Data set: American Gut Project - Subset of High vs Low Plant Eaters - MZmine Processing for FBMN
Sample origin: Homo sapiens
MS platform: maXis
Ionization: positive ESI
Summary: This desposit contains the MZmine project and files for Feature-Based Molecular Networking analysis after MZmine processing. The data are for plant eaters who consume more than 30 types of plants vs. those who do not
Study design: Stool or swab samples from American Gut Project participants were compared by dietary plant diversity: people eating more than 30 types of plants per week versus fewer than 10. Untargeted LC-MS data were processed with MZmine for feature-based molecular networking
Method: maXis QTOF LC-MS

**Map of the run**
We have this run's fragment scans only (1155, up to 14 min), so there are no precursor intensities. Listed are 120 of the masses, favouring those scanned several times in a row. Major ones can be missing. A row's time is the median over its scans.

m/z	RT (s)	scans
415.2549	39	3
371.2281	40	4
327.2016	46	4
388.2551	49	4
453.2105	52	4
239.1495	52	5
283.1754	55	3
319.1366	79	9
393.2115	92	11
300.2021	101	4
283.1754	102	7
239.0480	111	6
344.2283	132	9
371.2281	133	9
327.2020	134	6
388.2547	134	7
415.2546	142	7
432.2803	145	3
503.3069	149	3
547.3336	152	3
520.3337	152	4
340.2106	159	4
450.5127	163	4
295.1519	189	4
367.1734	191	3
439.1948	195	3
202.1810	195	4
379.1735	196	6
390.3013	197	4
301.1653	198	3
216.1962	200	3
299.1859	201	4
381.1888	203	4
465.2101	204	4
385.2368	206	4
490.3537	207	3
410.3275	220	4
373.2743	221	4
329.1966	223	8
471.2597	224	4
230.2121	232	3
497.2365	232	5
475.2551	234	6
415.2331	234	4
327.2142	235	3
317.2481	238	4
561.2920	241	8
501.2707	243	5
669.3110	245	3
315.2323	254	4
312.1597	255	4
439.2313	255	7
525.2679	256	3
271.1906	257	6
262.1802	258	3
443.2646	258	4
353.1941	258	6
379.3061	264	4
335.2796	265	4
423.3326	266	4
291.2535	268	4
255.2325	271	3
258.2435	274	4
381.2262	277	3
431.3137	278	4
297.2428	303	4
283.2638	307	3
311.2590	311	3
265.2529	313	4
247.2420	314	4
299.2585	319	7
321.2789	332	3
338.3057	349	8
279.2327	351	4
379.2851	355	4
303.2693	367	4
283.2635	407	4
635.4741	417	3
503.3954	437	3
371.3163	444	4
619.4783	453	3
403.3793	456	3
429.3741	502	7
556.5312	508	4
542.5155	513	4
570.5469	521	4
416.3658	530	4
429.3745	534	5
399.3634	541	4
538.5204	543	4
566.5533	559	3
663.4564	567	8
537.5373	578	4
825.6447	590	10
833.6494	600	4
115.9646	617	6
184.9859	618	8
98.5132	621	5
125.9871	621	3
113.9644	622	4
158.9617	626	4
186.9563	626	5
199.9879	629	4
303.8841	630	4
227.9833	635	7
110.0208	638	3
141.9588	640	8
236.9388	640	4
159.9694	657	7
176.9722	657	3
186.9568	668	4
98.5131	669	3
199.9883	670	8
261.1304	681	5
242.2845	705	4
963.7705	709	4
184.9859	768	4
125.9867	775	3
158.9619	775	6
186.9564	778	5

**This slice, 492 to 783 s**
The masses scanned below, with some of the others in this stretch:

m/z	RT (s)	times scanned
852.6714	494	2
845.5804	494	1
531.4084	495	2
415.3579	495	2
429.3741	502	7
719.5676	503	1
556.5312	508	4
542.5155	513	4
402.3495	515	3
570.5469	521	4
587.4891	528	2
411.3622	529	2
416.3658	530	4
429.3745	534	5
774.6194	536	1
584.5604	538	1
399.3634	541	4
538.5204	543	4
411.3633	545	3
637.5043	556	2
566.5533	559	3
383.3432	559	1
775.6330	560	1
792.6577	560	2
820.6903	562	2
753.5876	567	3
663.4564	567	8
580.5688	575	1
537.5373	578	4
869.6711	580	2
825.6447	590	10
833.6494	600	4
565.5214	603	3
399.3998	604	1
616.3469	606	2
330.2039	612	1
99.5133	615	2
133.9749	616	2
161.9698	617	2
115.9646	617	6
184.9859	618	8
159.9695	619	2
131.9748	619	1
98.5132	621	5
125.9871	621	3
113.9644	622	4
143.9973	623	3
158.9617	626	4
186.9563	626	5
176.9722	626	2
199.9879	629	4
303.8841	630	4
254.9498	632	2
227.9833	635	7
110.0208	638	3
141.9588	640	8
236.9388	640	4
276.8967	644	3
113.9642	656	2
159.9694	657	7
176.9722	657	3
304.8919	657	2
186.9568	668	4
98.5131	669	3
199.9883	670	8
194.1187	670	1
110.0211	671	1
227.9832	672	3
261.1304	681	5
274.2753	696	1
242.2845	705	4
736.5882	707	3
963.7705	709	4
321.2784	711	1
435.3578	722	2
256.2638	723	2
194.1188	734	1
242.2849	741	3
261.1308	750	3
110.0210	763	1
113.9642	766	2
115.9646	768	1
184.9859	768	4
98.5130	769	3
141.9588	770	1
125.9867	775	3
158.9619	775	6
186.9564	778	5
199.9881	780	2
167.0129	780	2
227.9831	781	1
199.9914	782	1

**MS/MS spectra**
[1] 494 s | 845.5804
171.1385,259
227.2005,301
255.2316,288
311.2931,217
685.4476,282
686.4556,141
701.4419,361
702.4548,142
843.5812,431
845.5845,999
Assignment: No formula scored well. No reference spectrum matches.

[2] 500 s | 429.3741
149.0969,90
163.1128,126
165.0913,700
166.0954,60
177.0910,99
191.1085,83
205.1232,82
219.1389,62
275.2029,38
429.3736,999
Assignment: Assigned product ions: 165.0913 C10H13O2+, 163.1128 C11H15O+. Composition C29H49O2+; not identified further. Likely class: Prenol lipids.
Possible structures (probability):
- 0.12 Cc1c(C)c2c(c(C)c1O)C=CC(C)(CCCC(C)CCCC(C)CCCC(C)C)O2 as [M+H]+
- 0.09 Tocopherylquinone, CC1=C(C)C(=O)C(CCC(C)(O)CCCC(C)CCCC(C)CCCC(C)C)=C(C)C1=O as [M+H-H2O]+
- 0.04 Cc1c(C)c2c(c(C)c1O)CCC(C)(CCCC(C)CCCC(C)CCCC(C)(C)O)O2 as [M+H-H2O]+
- 0.03 13-hydroxy-alpha-tocopherol, Cc1c(C)c2c(c(C)c1O)CCC(C)(CCCC(C)CCCC(C)CCCC(C)CO)O2 as [M+H-H2O]+
- 0.72 none of these

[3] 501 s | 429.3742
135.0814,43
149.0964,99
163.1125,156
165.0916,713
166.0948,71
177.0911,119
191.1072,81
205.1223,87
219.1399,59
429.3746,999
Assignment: Fragments: 177.0911 C11H13O2+, 165.0916 C10H13O2+, 163.1125 C11H15O+. Composition C29H49O2+; not identified further. Likely class: Prenol lipids.
Possible structures (probability):
- 0.12 Cc1c(C)c2c(c(C)c1O)C=CC(C)(CCCC(C)CCCC(C)CCCC(C)C)O2 as [M+H]+
- 0.09 Tocopherylquinone, CC1=C(C)C(=O)C(CCC(C)(O)CCCC(C)CCCC(C)CCCC(C)C)=C(C)C1=O as [M+H-H2O]+
- 0.04 Cc1c(C)c2c(c(C)c1O)CCC(C)(CCCC(C)CCCC(C)CCCC(C)(C)O)O2 as [M+H-H2O]+
- 0.03 13-hydroxy-alpha-tocopherol, Cc1c(C)c2c(c(C)c1O)CCC(C)(CCCC(C)CCCC(C)CCCC(C)CO)O2 as [M+H-H2O]+
- 0.72 none of these

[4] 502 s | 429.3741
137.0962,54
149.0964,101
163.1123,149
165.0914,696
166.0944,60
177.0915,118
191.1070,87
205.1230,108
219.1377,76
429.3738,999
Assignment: Fragments: 205.1230 C13H17O2+, 191.1070 C12H15O2+, 177.0915 C11H13O2+, 165.0914 C10H13O2+, 163.1123 C11H15O+, 149.0964 C10H13O+. Composition C29H49O2+; not identified further. Likely class: Prenol lipids.

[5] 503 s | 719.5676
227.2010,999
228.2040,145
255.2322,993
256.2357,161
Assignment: Ranked ion formulas (unconfirmed): C40H79O10+ 0.63. If right, neutral C40H78O10, [M+H]+. If C40H79O10+: fragment formulas: 255.2322 C16H31O2+, 227.2010 C14H27O2+. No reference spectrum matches.

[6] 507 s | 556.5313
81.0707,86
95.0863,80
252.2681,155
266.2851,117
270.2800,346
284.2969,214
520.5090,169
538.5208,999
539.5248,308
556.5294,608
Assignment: Assigned ions: 538.5208 C34H68NO3+, 520.5090 C34H66NO2+, 284.2969 C18H38NO+, 270.2800 C17H36NO+, 266.2851 C18H36N+, 81.0707 C6H9+. C34H70NO4+; most likely C34H69NO4 as [M+H]+. No structure assigned. Likely class: Sphingolipids.

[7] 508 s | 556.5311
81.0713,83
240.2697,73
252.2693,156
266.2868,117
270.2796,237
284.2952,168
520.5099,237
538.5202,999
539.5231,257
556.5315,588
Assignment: Assigned ions: 538.5202 C34H68NO3+, 520.5099 C34H66NO2+, 284.2952 C18H38NO+, 270.2796 C17H36NO+, 252.2693 C17H34N+, 240.2697 C16H34N+. C34H70NO4+; most likely C34H69NO4 as [M+H]+. No structure assigned. Likely class: Sphingolipids.

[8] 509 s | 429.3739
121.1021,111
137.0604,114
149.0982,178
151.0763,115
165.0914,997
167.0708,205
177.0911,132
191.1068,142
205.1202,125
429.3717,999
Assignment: Fragments: 191.1068 C12H15O2+, 177.0911 C11H13O2+, 165.0914 C10H13O2+, 151.0763 C9H11O2+. Composition C29H49O2+; not identified further.

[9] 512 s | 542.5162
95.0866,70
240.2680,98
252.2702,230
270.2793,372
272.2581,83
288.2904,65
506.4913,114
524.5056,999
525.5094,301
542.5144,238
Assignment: Fragments: 524.5056 C33H66NO3+, 270.2793 C17H36NO+. C33H68NO4+; most likely C33H67NO4 as [M+H]+. No structure assigned. Likely class: Sphingolipids.

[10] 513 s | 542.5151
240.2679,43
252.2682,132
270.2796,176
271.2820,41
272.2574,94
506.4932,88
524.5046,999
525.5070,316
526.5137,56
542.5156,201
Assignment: Fragment formulas: 524.5046 C33H66NO3+, 270.2796 C17H36NO+. C33H68NO4+; most likely C33H67NO4 as [M+H]+. No structure assigned. Likely class: Sphingolipids.

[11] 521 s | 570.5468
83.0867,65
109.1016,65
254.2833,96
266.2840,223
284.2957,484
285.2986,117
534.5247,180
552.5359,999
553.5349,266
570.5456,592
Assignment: Neutral losses: H2O to 552.5359. Peaks explained: 552.5359 C35H70NO3+, 284.2957 C18H38NO+, 266.2840 C18H36N+. Tentatively the lipid Cer 35:0;O3 (C35H71NO4, [M+H]+).

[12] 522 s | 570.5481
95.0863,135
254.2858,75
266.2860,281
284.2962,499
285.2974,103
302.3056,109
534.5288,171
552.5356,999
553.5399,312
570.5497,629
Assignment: Neutral losses: 2 H2O to 534.5288. Peaks explained: 552.5356 C35H70NO3+, 534.5288 C35H68NO2+, 284.2962 C18H38NO+, 266.2860 C18H36N+. Tentatively the lipid Cer 35:0;O3 (C35H71NO4, [M+H]+).

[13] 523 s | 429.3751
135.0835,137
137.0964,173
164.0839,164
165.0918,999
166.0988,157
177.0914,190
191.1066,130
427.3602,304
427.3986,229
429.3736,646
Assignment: Composition C29H49O2+; not identified further. A better scan would help confirm this.

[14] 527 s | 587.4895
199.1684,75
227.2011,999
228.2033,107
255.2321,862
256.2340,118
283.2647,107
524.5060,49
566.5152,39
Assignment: Ranked ion formulas (unconfirmed): C35H63N4O3+ 0.09. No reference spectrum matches.

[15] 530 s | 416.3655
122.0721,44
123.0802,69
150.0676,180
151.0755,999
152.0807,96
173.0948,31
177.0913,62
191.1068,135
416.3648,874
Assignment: Ranked ion formulas (unconfirmed): C24H51NO2P+ 0.14. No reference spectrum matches.

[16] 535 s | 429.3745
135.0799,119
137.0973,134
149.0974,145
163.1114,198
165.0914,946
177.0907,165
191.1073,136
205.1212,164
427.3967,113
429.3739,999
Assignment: Composition C29H49O2+; not identified further. A better scan would help confirm this.

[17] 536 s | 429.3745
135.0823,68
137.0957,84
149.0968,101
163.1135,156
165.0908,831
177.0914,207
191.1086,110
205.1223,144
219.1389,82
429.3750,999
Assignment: Composition C29H49O2+; not identified further. A better scan would help confirm this.

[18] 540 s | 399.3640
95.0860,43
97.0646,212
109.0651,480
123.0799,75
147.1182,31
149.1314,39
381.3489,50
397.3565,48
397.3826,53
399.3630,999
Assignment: C28H47O+; most likely C28H46O as [M+H]+. No structure assigned. Likely class: Steroids and steroid derivatives. A better scan would help confirm this.
Possible structures for C28H46O [M+H]+ (probability):
- 0.43 campest-4-en-3-one, CC(C)C(C)CCC(C)C1CCC2C3CCC4=CC(=O)CCC4(C)C3CCC12C
- 0.09 CCC(C)CCCC(C)C1CCC2C3CCC4=CC(=O)CCC4(C)C3CCC12C
- 0.04 CCC(CCCC1CCC2C3CCC4=CC(=O)CCC4(C)C3CCC12C)C(C)C
- 0.04 CC(C)CCCC(C)C1CCC2C3C(C)CC4=CC(=O)CCC4(C)C3CCC12C
- 0.04 CC(C)CCCC(C)C1CCC2C3CC(C)C4=CC(=O)CCC4(C)C3CCC12C
- 0.36 none of these

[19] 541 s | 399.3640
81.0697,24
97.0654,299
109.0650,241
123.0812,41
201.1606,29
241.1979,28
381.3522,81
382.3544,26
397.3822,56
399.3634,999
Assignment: Fragments: 381.3522 C28H45+, 123.0812 C8H11O+, 109.0650 C7H9O+, 97.0654 C6H9O+. Tentatively campest-4-en-3-one, CC(C)C(C)CCC(C)C1CCC2C3CCC4=CC(=O)CCC4(C)C3CCC12C (C28H46O, [M+H]+). Likely class: Steroids and steroid derivatives.
Possible structures for C28H46O [M+H]+ (probability):
- 0.67 campest-4-en-3-one, CC(C)C(C)CCC(C)C1CCC2C3CCC4=CC(=O)CCC4(C)C3CCC12C
- 0.03 CCC(C)CCCC(C)C1CCC2C3CCC4=CC(=O)CCC4(C)C3CCC12C
- 0.30 none of these

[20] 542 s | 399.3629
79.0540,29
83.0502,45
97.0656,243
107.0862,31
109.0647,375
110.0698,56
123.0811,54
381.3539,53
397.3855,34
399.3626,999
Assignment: Neutral losses: H2O to 381.3539. Peaks explained: 381.3539 C28H45+, 123.0811 C8H11O+, 109.0647 C7H9O+, 97.0656 C6H9O+. Tentatively campest-4-en-3-one, CC(C)C(C)CCC(C)C1CCC2C3CCC4=CC(=O)CCC4(C)C3CCC12C (C28H46O, [M+H]+). Likely class: Steroids and steroid derivatives.
Possible structures for C28H46O [M+H]+ (probability):
- 0.66 campest-4-en-3-one, CC(C)C(C)CCC(C)C1CCC2C3CCC4=CC(=O)CCC4(C)C3CCC12C
- 0.03 CCC(C)CCCC(C)C1CCC2C3CCC4=CC(=O)CCC4(C)C3CCC12C
- 0.31 none of these

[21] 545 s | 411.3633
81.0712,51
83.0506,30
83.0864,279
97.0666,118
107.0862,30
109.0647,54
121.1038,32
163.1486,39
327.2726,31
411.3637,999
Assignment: Fragments: 163.1486 C12H19+, 109.0647 C7H9O+, 83.0864 C6H11+. Ion formula probably C29H47O+.
Possible structures for C29H46O [M+H]+ (probability):
- 0.21 Stigmasta-4,22-dien-3-one, CCC(C=CC(C)C1CCC2C3CCC4=CC(=O)CCC4(C)C3CCC12C)C(C)C
- 0.07 Stigmasta-4,6-dien-3-one, CCC(CCC(C)C1CCC2C3C=CC4=CC(=O)CCC4(C)C3CCC12C)C(C)C
- 0.07 C=C(CCC(C)C1CCC2C3CCC4=CC(=O)CCC4(C)C3CCC12C)C(C)(C)C
- 0.05 CC(C)=C(C)CCC(C)C1CCC2C3C(C)CC4=CC(=O)CCC4(C)C3CCC12C
- 0.04 C=C(C)C(C)(C)CCC(C)C1CCC2C3CCC4=CC(=O)CCC4(C)C3CCC12C
- 0.56 none of these

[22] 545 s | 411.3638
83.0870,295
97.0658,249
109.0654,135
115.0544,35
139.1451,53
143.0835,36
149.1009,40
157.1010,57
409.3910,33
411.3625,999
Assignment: Ion formula probably C29H47O+. A better scan would help confirm this.

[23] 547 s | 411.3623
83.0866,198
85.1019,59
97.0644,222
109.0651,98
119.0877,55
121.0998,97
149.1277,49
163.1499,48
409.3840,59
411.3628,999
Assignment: Fragments: 109.0651 C7H9O+, 97.0644 C6H9O+, 85.1019 C6H13+, 83.0866 C6H11+. Ion formula probably C29H47O+.

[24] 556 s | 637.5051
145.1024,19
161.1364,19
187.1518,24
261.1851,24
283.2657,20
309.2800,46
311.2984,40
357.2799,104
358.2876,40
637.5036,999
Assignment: Small ions: 145.1024 C11H13+. No formula scored well. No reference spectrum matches.

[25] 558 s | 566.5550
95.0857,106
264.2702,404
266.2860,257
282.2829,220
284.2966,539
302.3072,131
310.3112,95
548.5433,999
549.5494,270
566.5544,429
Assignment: Assigned ions: 548.5433 C36H70NO2+, 302.3072 C18H40NO2+, 284.2966 C18H38NO+, 266.2860 C18H36N+, 264.2702 C18H34N+, 95.0857 C7H11+. Tentatively the lipid Cer 36:1;O2 (C36H71NO3, [M+H]+).

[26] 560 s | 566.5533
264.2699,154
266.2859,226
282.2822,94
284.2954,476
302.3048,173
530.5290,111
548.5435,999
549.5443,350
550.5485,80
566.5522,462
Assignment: Neutral losses: H2O to 548.5435. Fragment formulas: 548.5435 C36H70NO2+, 530.5290 C36H68NO+, 284.2954 C18H38NO+, 266.2859 C18H36N+, 264.2699 C18H34N+. Tentatively the lipid Cer 36:1;O2 (C36H71NO3, [M+H]+).

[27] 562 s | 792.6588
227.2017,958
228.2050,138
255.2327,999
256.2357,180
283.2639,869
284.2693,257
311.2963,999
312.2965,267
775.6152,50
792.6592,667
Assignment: Peaks explained: 311.2963 C20H39O2+, 283.2639 C18H35O2+, 255.2327 C16H31O2+, 227.2017 C14H27O2+. Tentatively CCCCCCCCCCCCCCCCCC(=O)OCCOCCOCCOCCOCCOCCOCCOC(=O)CCCCCCCCCCC or a related isomer (C44H86O10, [M+NH4]+). Likely class: Glycerolipids.

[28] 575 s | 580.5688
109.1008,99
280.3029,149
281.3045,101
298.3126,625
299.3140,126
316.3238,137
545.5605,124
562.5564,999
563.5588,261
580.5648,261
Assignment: Assigned product ions: 562.5564 C37H72NO2+, 298.3126 C19H40NO+, 109.1008 C8H13+. C37H74NO3+; most likely C37H73NO3 as [M+H]+. No structure assigned. Likely class: Sphingolipids.

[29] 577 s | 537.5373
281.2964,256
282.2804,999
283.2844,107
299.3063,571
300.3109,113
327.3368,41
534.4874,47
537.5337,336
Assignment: Fragments: 327.3368 C20H43N2O+, 299.3063 C18H39N2O+, 282.2804 C18H36NO+, 281.2964 C18H37N2+. Tentatively N-[2-(hexadecanoylamino)ethyl]hexadecanamide, CCCCCCCCCCCCCCCC(=O)NCCNC(=O)CCCCCCCCCCCCCCC or a related isomer (C34H68N2O2, [M+H]+). Likely class: Fatty Acyls.

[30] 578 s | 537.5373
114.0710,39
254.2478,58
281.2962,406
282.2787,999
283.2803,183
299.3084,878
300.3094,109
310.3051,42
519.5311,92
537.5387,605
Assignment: Ion formula probably C34H69N2O2+. A better scan would help confirm this.
Possible structures for C34H68N2O2 [M+H]+ (probability):
- 0.38 N-[2-(hexadecanoylamino)ethyl]hexadecanamide, CCCCCCCCCCCCCCCC(=O)NCCNC(=O)CCCCCCCCCCCCCCC
- 0.62 none of these

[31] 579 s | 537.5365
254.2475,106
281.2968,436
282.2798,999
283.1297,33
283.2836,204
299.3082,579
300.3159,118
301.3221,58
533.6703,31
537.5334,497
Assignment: Fragments: 299.3082 C18H39N2O+, 282.2798 C18H36NO+. Tentatively N-[2-(hexadecanoylamino)ethyl]hexadecanamide, CCCCCCCCCCCCCCCC(=O)NCCNC(=O)CCCCCCCCCCCCCCC or a related isomer (C34H68N2O2, [M+H]+). Likely class: Fatty Acyls.

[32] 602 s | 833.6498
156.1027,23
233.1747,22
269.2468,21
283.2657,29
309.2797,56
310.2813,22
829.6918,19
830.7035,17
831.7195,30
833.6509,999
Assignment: Small ions: 156.1027 C8H14NO2+. No formula scored well. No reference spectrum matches.

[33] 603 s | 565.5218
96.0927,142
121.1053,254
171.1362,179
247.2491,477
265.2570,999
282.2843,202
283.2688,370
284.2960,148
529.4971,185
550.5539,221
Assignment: Ion formula probably C36H69O4+. Some main peaks are unassigned, so the spectrum may be mixed.

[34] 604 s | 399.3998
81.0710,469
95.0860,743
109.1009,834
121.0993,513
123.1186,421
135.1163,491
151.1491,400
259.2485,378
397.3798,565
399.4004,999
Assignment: Ion formula probably C29H51+. A better scan would help confirm this.

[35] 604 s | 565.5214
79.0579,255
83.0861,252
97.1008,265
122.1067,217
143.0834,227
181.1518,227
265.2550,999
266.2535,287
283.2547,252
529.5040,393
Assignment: Composition C36H69O4+; not identified further. A better scan would help confirm this.

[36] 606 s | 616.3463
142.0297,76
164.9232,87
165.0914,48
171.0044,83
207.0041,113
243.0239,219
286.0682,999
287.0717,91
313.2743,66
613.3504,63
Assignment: Assigned product ions: 313.2743 C19H37O3+, 286.0682 C8H17NO8P+, 165.0914 C10H13O2+. C27H55NO12P+; most likely C27H54NO12P as [M+H]+. No structure assigned. Likely class: Glycerophospholipids.

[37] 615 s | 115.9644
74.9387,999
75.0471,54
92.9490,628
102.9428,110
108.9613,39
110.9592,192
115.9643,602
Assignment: Reads as inorganic or metal-containing ion.

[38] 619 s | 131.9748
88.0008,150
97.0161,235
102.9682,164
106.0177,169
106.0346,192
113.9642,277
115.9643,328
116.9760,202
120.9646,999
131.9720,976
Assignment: Reads as inorganic or metal-containing ion.

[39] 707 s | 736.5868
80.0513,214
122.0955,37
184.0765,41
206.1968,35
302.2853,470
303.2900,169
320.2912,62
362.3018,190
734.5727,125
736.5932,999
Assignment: No formula scored well. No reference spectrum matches.

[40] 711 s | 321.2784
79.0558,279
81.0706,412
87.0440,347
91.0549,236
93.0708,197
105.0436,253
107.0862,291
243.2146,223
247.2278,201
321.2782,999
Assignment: Fragment formulas: 107.0862 C8H11+, 91.0549 C7H7+, 87.0440 C4H7O2+, 81.0706 C6H9+. Ion formula probably C21H37O2+.

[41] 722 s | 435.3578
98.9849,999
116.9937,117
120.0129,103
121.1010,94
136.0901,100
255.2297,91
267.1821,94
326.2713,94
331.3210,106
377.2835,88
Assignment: Tentatively Tris(2-ethylhexyl)phosphate, CCCCC(CC)COP(=O)(OCC(CC)CCCC)OCC(CC)CCCC (C24H51O4P, [M+H]+). Likely class: Organic phosphoric acids and derivatives. A better scan would help confirm this.
Possible structures for C24H51O4P [M+H]+ (probability):
- 0.52 Tris(2-ethylhexyl)phosphate, CCCCC(CC)COP(=O)(OCC(CC)CCCC)OCC(CC)CCCC
- 0.06 trioctyl phosphate, CCCCCCCCOP(=O)(OCCCCCCCC)OCCCCCCCC
- 0.42 none of these

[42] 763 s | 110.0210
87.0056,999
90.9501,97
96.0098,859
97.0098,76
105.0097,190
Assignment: Reads as inorganic or metal-containing ion.

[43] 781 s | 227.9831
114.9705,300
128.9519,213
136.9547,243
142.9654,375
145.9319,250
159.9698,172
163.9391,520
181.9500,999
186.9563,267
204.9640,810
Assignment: Reads as inorganic or metal-containing ion.

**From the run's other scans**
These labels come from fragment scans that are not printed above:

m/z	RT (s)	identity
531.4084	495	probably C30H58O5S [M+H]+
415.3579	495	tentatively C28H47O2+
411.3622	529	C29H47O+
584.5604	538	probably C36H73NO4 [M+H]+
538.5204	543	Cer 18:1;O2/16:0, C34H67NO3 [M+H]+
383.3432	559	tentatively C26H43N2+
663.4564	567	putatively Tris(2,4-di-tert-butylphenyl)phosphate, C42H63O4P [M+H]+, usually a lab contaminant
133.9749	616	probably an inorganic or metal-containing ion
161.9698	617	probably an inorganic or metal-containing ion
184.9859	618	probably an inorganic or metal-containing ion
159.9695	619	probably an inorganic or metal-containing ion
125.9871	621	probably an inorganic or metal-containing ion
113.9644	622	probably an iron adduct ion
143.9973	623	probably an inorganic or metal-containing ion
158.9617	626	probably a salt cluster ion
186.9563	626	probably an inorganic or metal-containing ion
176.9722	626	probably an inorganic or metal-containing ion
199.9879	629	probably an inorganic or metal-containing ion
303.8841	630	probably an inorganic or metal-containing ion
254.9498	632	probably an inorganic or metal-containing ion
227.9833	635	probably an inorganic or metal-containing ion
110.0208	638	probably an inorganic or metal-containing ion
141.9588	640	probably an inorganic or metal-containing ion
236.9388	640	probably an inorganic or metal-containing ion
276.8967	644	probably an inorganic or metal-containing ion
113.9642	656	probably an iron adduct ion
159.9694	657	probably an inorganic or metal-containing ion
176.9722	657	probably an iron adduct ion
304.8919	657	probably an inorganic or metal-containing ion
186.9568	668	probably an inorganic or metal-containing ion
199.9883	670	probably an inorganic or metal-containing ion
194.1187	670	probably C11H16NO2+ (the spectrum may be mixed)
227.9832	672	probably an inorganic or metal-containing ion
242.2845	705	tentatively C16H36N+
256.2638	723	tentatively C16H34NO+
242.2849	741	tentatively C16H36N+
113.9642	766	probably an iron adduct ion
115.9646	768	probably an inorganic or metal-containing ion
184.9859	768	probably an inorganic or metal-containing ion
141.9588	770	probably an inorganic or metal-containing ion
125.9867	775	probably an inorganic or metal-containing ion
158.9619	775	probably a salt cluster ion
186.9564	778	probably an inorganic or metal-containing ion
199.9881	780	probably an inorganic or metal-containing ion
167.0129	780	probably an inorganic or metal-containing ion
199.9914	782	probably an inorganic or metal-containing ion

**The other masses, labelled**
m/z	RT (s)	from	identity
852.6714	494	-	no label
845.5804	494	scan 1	no label
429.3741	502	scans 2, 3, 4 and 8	C29H49O2+
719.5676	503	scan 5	no label
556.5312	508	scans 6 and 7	probably C34H69NO4 [M+H]+
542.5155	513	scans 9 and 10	probably C33H67NO4 [M+H]+
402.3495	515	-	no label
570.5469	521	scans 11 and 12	tentatively Cer 35:0;O3, C35H71NO4 [M+H]+
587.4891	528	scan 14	no label
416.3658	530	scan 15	no label
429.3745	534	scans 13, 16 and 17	probably C29H49O2+
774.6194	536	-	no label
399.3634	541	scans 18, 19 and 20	tentatively campest-4-en-3-one, C28H46O [M+H]+
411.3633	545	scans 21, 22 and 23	tentatively C29H47O+
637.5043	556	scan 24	no label
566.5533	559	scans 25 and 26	tentatively Cer 36:1;O2, C36H71NO3 [M+H]+
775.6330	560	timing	probably [M+H]+ of the molecule that gives 792.6577 (C44H86O10), usually a lab contaminant
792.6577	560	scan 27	tentatively CCCCCCCCCCCCCCCCCC(=O)OCCOCCOCCOCCOCCOCCOCCOC(=O)CCCCCCCCCCC or an isomer, C44H86O10 [M+NH4]+, usually a lab contaminant
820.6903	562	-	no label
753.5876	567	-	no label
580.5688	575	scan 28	probably C37H73NO3 [M+H]+
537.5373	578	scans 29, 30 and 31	tentatively N-[2-(hexadecanoylamino)ethyl]hexadecanamide or an isomer, C34H68N2O2 [M+H]+, usually a lab contaminant
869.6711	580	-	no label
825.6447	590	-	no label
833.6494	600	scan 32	no label
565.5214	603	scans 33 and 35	tentatively C36H69O4+ (the spectrum may be mixed)
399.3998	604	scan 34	tentatively C29H51+
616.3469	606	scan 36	probably C27H54NO12P [M+H]+
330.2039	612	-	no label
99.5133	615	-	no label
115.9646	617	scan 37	probably an inorganic or metal-containing ion
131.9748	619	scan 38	probably an inorganic or metal-containing ion
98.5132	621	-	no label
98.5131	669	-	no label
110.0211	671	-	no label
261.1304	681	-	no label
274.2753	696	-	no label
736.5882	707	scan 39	no label
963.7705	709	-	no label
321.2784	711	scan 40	tentatively C21H37O2+
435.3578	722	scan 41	tentatively Tris(2-ethylhexyl)phosphate, C24H51O4P [M+H]+, usually a lab contaminant
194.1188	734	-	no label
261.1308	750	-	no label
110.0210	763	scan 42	probably an inorganic or metal-containing ion
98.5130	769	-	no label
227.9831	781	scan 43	probably an inorganic or metal-containing ion

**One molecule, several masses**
- At 560 s, 2 masses probably come from one molecule, tentatively CCCCCCCCCCCCCCCCCC(=O)OCCOCCOCCOCCOCCOCCOCCOC(=O)CCCCCCCCCCC or an isomer (C44H86O10), usually a lab contaminant: 792.6577 [M+NH4]+ and 775.6330 [M+H]+.